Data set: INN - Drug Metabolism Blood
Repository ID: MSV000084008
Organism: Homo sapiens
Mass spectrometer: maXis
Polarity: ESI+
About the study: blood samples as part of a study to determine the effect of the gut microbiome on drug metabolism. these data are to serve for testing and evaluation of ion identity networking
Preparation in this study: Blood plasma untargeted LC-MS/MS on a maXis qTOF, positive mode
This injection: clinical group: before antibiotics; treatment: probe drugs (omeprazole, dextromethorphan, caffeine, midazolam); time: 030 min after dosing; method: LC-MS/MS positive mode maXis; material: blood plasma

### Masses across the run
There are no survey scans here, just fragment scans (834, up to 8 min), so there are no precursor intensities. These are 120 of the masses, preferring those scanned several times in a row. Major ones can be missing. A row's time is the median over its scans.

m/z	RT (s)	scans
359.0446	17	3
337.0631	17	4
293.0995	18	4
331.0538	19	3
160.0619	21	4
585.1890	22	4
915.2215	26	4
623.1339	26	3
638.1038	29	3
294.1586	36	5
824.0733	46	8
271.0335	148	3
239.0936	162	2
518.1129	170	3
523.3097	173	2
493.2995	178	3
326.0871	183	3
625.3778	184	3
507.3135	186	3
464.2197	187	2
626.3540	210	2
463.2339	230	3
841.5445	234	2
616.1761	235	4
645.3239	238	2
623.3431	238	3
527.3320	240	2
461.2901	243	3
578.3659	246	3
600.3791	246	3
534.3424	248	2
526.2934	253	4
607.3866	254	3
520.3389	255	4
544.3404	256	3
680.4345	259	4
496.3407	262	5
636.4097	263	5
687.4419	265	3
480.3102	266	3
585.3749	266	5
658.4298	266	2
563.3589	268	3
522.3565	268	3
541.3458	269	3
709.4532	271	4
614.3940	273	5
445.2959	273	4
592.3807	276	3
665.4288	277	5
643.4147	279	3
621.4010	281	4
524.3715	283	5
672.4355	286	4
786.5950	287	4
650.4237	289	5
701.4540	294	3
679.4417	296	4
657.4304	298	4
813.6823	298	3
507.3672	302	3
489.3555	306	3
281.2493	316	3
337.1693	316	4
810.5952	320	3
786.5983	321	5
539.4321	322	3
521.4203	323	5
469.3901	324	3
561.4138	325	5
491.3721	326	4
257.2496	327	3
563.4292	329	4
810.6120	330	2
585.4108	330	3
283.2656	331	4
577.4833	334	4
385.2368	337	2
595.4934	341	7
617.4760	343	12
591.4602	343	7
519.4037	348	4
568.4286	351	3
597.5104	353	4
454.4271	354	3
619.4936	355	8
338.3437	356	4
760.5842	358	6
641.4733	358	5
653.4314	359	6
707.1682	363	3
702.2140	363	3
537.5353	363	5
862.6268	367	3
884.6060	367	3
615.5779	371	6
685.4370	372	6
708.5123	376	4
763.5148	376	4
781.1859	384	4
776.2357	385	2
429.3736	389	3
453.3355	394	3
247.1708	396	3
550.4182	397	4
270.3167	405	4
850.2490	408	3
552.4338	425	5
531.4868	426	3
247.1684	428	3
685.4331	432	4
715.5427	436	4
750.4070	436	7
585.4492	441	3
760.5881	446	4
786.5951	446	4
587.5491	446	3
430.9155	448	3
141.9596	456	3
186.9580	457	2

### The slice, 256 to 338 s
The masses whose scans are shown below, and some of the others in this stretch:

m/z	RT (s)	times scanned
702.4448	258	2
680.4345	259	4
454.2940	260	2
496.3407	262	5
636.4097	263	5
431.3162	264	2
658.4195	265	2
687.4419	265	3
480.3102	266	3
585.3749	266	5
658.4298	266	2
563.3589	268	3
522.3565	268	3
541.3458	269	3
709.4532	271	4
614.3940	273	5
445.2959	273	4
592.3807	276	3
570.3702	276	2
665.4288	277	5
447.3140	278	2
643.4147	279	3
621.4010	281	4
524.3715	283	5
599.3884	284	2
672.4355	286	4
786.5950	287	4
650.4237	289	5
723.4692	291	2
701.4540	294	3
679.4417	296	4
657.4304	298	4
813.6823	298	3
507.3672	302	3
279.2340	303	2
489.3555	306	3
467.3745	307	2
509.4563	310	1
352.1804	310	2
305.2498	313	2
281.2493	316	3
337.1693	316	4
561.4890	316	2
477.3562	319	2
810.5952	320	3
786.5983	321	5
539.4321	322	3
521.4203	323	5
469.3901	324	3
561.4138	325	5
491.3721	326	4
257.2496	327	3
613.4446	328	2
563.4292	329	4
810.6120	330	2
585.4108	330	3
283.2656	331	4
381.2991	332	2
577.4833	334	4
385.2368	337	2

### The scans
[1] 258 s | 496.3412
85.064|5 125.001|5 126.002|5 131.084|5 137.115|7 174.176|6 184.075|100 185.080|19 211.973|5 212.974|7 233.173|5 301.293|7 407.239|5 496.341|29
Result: Ion formula C24H51NO7P+; adduct and structure open. Likely class: Glycerophospholipids.
Peak assignments: 85.064 = C5H9O+ | 125.001 = C2H6O4P+ | 131.084 = C10H11+ | 233.173 = C12H25O4+ | 496.341 = C24H51NO7P+ (precursor)

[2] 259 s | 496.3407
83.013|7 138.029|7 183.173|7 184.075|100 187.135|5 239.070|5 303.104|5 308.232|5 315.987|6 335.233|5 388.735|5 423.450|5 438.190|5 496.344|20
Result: Tentative composition C24H51NO7P+.
Peak assignments: 83.013 = C4H3O2+ | 183.173 = C12H23O+ | 308.232 = C15H35NO3P+ | 335.233 = C17H36O4P+ | 496.344 = C24H51NO7P+ (precursor)

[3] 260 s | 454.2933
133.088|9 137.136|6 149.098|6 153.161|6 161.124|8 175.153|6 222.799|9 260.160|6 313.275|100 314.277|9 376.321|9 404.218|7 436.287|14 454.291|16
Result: LPE 16:0, C21H44NO7P, [M+H]+; lysophosphatidylethanolamine by its class-specific fragments. The spectrum gives chain length, not branching or attachment site.
Peak assignments: 149.098 = C10H13O+ | 313.275 = C19H37O3+ | 436.287 = C21H43NO6P+ | 454.291 = C21H45NO7P+ (precursor)

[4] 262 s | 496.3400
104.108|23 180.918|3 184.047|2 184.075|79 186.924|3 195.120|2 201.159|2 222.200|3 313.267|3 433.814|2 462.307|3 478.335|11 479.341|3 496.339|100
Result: Level 3: LPC 16:0 | C24H50NO7P | [M+H]+.
Peak assignments: 104.108 = C5H14NO+ | 478.335 = C24H49NO6P+ | 496.339 = C24H51NO7P+ (precursor)

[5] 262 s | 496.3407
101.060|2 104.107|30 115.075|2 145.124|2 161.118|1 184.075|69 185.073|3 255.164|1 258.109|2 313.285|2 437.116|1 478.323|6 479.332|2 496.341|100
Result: Level 3: LPC 16:0 | C24H50NO7P | [M+H]+.
Peak assignments: 104.107 = C5H14NO+ | 496.341 = C24H51NO7P+ (precursor)

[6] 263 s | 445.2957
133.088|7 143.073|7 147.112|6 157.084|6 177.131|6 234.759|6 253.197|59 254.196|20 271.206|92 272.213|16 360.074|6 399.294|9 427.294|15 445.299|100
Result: Tentative composition C27H41O5+.
Peak assignments: 253.197 = C19H25+ | 271.206 = C19H27O+ | 399.294 = C26H39O3+ | 445.299 = C27H41O5+ (precursor)

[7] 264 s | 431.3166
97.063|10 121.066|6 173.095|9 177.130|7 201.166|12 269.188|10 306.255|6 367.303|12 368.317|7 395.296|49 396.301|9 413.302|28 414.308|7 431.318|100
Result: Ion formula C27H43O4+; adduct and structure open.
Peak assignments: 97.063 = C6H9O+ | 121.066 = C8H9O+ | 173.095 = C12H13O+ | 201.166 = C15H21+ | 269.188 = C19H25O+ | 367.303 = C26H39O+ | 395.296 = C27H39O2+ | 413.302 = C27H41O3+ | 431.318 = C27H43O4+ (precursor)

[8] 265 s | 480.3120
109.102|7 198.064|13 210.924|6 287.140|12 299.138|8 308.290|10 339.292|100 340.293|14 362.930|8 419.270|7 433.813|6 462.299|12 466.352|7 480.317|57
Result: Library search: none. Formula: undetermined. Precursor loses H2O to 462.299, C2H8NO4P to 339.292.

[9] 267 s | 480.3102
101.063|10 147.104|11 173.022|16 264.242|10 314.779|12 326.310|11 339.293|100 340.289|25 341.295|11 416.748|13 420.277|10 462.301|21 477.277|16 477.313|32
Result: [M+H]+ of LPE 18:1, C23H46NO7P (rule-based lipid annotation).
Peak assignments: 339.293 = C21H39O3+ | 462.301 = C23H45NO6P+

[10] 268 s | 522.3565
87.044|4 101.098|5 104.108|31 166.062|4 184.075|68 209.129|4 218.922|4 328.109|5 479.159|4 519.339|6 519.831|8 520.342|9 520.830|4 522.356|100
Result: Level 3: LPC 18:1 | C26H52NO7P | [M+H]+.
Peak assignments: 87.044 = C4H7O2+ | 104.108 = C5H14NO+ | 166.062 = C5H13NO3P+ | 209.129 = C9H22O3P+ | 522.356 = C26H53NO7P+ (precursor)

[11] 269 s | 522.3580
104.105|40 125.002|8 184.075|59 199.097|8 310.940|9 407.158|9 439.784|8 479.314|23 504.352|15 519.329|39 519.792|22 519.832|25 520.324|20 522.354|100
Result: Tentative composition C26H53NO7P+.

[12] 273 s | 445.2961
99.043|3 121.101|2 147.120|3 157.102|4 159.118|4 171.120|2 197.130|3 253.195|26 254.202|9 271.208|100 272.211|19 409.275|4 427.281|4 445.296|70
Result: C27H41O5+; most likely C27H40O5 as [M+H]+. No structure assigned. Likely class: Steroids and steroid derivatives.
Peak assignments: 157.102 = C12H13+ | 159.118 = C12H15+ | 253.195 = C19H25+ | 271.208 = C19H27O+ | 427.281 = C27H39O4+ | 445.296 = C27H41O5+ (precursor)

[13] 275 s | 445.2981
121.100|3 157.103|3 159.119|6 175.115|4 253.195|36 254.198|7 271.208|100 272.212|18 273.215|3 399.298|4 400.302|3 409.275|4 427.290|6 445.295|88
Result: C27H41O5+; most likely C27H40O5 as [M+H]+. No structure assigned. Likely class: Steroids and steroid derivatives.
Peak assignments: 159.119 = C12H15+ | 253.195 = C19H25+ | 271.208 = C19H27O+ | 409.275 = C27H37O3+ | 445.295 = C27H41O5+ (precursor)

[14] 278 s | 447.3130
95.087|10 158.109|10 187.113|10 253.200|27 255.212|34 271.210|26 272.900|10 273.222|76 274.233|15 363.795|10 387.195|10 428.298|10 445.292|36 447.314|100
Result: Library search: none. Formula: undetermined. Fragments with one fitting formula: 95.087 C7H11+.

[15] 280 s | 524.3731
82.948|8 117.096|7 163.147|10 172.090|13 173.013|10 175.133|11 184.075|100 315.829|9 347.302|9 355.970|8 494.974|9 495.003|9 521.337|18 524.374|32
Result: Tentative composition C26H55NO7P+. Likely class: Glycerophospholipids.
Peak assignments: 163.147 = C12H19+ | 175.133 = C9H19O3+ | 524.374 = C26H55NO7P+ (precursor)

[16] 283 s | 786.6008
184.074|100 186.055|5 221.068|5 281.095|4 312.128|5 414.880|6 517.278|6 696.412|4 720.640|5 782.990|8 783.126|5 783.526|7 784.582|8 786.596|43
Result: Lipid: PC 36:2 (C44H84NO8P, [M+H]+).

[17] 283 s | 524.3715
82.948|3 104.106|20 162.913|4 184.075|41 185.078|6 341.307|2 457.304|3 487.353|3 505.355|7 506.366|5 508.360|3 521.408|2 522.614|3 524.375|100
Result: Lipid: LPC 18:0 (C26H54NO7P, [M+H]+).
Peak assignments: 104.106 = C5H14NO+ | 341.307 = C21H41O3+ | 457.304 = C25H46O5P+ | 506.366 = C26H53NO6P+ | 524.375 = C26H55NO7P+ (precursor)

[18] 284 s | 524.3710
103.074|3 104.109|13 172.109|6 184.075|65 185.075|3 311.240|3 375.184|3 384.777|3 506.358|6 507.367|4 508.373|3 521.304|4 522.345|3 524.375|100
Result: Ion formula C26H55NO7P+; adduct and structure open. Likely class: Glycerophospholipids.
Peak assignments: 103.074 = C5H11O2+ | 104.109 = C5H14NO+ | 506.358 = C26H53NO6P+ | 524.375 = C26H55NO7P+ (precursor)

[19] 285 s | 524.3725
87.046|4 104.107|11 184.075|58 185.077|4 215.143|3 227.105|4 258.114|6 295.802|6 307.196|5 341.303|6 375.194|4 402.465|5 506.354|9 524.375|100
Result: Lipid: LPC 18:0 (C26H54NO7P, [M+H]+).
Peak assignments: 104.107 = C5H14NO+ | 215.143 = C15H19O+ | 341.303 = C21H41O3+ | 524.375 = C26H55NO7P+ (precursor)

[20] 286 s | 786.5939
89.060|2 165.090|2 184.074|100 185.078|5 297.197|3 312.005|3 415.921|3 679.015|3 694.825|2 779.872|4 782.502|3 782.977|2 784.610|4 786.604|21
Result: Ion formula C44H85NO8P+; adduct and structure open. Likely class: Glycerophospholipids.

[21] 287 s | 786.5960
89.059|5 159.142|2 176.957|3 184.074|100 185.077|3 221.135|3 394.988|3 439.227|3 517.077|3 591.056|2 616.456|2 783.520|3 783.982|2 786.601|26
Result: Tentative composition C44H85NO8P+. Likely class: Glycerophospholipids.

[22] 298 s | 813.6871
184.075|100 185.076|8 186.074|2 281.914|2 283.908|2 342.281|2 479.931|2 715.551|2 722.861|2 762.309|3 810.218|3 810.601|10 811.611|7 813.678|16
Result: [M+H]+ of SM 42:2;O2, C47H93N2O6P (rule-based lipid annotation).

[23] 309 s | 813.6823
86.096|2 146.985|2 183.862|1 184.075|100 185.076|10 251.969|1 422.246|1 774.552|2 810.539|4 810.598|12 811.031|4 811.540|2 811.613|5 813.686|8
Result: [M+H]+ of SM 42:2;O2, C47H93N2O6P (rule-based lipid annotation). Sum composition; the individual chains are not resolved.

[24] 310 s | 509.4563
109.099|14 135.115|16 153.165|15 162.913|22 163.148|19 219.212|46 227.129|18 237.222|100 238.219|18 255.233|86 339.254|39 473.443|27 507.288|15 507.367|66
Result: Tentative composition C32H61O4+. Likely class: Fatty Acyls.
Peak assignments: 135.115 = C10H15+ | 153.165 = C11H21+ | 163.148 = C12H19+ | 219.212 = C16H27+ | 227.129 = C12H19O4+ | 237.222 = C16H29O+ | 255.233 = C16H31O2+ | 339.254 = C20H35O4+

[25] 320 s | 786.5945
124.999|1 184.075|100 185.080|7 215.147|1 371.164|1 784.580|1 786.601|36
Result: Ion formula C44H85NO8P+; adduct and structure open. Likely class: Glycerophospholipids.

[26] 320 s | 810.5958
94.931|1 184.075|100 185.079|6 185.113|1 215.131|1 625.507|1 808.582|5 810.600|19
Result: C46H85NO8P+; most likely C46H84NO8P as [M+H]+. No structure assigned. Likely class: Glycerophospholipids.

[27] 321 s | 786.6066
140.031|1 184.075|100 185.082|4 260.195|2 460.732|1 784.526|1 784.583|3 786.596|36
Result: Ion formula C44H85NO8P+; adduct and structure open. Likely class: Glycerophospholipids.
Peak assignments: 185.082 = C9H13O4+ | 786.596 = C44H85NO8P+ (precursor)

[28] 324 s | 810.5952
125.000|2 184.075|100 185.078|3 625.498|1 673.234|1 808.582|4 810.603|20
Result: C46H85NO8P+; most likely C46H84NO8P as [M+H]+. No structure assigned. Likely class: Glycerophospholipids.

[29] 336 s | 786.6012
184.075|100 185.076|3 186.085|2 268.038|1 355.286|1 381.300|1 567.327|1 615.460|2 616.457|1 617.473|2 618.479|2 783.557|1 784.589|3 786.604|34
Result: PC 36:2, C44H84NO8P, [M+H]+; phosphatidylcholine by its class-specific fragments. Sum composition; the individual chains are not resolved.

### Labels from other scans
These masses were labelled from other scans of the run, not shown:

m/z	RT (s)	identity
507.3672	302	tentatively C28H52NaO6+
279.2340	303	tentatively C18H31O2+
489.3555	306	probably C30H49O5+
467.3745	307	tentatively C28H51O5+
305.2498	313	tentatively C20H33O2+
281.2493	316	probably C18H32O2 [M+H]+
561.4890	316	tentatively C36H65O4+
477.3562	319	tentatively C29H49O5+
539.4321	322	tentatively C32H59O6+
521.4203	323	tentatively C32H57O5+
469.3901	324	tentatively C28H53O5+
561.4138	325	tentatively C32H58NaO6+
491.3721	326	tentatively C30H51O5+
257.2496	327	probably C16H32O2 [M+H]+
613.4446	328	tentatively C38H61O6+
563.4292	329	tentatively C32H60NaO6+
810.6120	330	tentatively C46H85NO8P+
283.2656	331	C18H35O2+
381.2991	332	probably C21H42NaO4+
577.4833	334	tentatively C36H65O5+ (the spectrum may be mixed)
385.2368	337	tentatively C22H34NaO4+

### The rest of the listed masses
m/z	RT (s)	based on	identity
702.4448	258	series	likely an ethoxylated polymer, one of a series 44.026 Da apart in neutral mass
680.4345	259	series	likely an ethoxylated polymer, one of a series 44.026 Da apart in neutral mass
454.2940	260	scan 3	LPE 16:0, C21H44NO7P [M+H]+
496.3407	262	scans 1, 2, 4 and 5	LPC 16:0, C24H50NO7P [M+H]+
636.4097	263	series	likely an ethoxylated polymer, one of a series 44.026 Da apart in neutral mass
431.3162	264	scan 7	C27H43O4+
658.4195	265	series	likely an ethoxylated polymer, one of a series 44.026 Da apart in neutral mass
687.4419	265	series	likely an ethoxylated polymer, one of a series 44.026 Da apart in neutral mass
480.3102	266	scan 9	LPE 18:1, C23H46NO7P [M+H]+
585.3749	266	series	likely an ethoxylated polymer, one of a series 44.026 Da apart in neutral mass
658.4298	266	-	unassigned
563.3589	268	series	likely an ethoxylated polymer, one of a series 44.026 Da apart in neutral mass
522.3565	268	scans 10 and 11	LPC 18:1, C26H52NO7P [M+H]+
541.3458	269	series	likely an ethoxylated polymer, one of a series 44.026 Da apart in neutral mass
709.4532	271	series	likely an ethoxylated polymer, one of a series 44.026 Da apart in neutral mass
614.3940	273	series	likely an ethoxylated polymer, one of a series 44.026 Da apart in neutral mass
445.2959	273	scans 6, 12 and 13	probably C27H40O5 [M+H]+
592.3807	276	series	likely an ethoxylated polymer, one of a series 44.026 Da apart in neutral mass
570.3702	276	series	likely an ethoxylated polymer, one of a series 44.026 Da apart in neutral mass
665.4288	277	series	likely an ethoxylated polymer, one of a series 44.026 Da apart in neutral mass
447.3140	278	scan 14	unassigned
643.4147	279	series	likely an ethoxylated polymer, one of a series 44.026 Da apart in neutral mass
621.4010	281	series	likely an ethoxylated polymer, one of a series 44.026 Da apart in neutral mass
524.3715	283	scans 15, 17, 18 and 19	LPC 18:0, C26H54NO7P [M+H]+
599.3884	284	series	likely an ethoxylated polymer, one of a series 44.026 Da apart in neutral mass
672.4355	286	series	likely an ethoxylated polymer, one of a series 44.026 Da apart in neutral mass
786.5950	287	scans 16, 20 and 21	PC 36:2, C44H84NO8P [M+H]+
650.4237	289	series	likely an ethoxylated polymer, one of a series 44.026 Da apart in neutral mass
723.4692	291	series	likely an ethoxylated polymer, one of a series 44.026 Da apart in neutral mass
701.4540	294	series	likely an ethoxylated polymer, one of a series 44.026 Da apart in neutral mass
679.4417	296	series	likely an ethoxylated polymer, one of a series 44.026 Da apart in neutral mass
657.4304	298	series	likely an ethoxylated polymer, one of a series 44.026 Da apart in neutral mass
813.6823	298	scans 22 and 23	SM 42:2;O2, C47H93N2O6P [M+H]+
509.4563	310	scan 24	tentatively C32H61O4+
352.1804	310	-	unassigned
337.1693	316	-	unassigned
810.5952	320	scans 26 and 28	probably C46H84NO8P [M+H]+
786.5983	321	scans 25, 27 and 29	PC 36:2, C44H84NO8P [M+H]+
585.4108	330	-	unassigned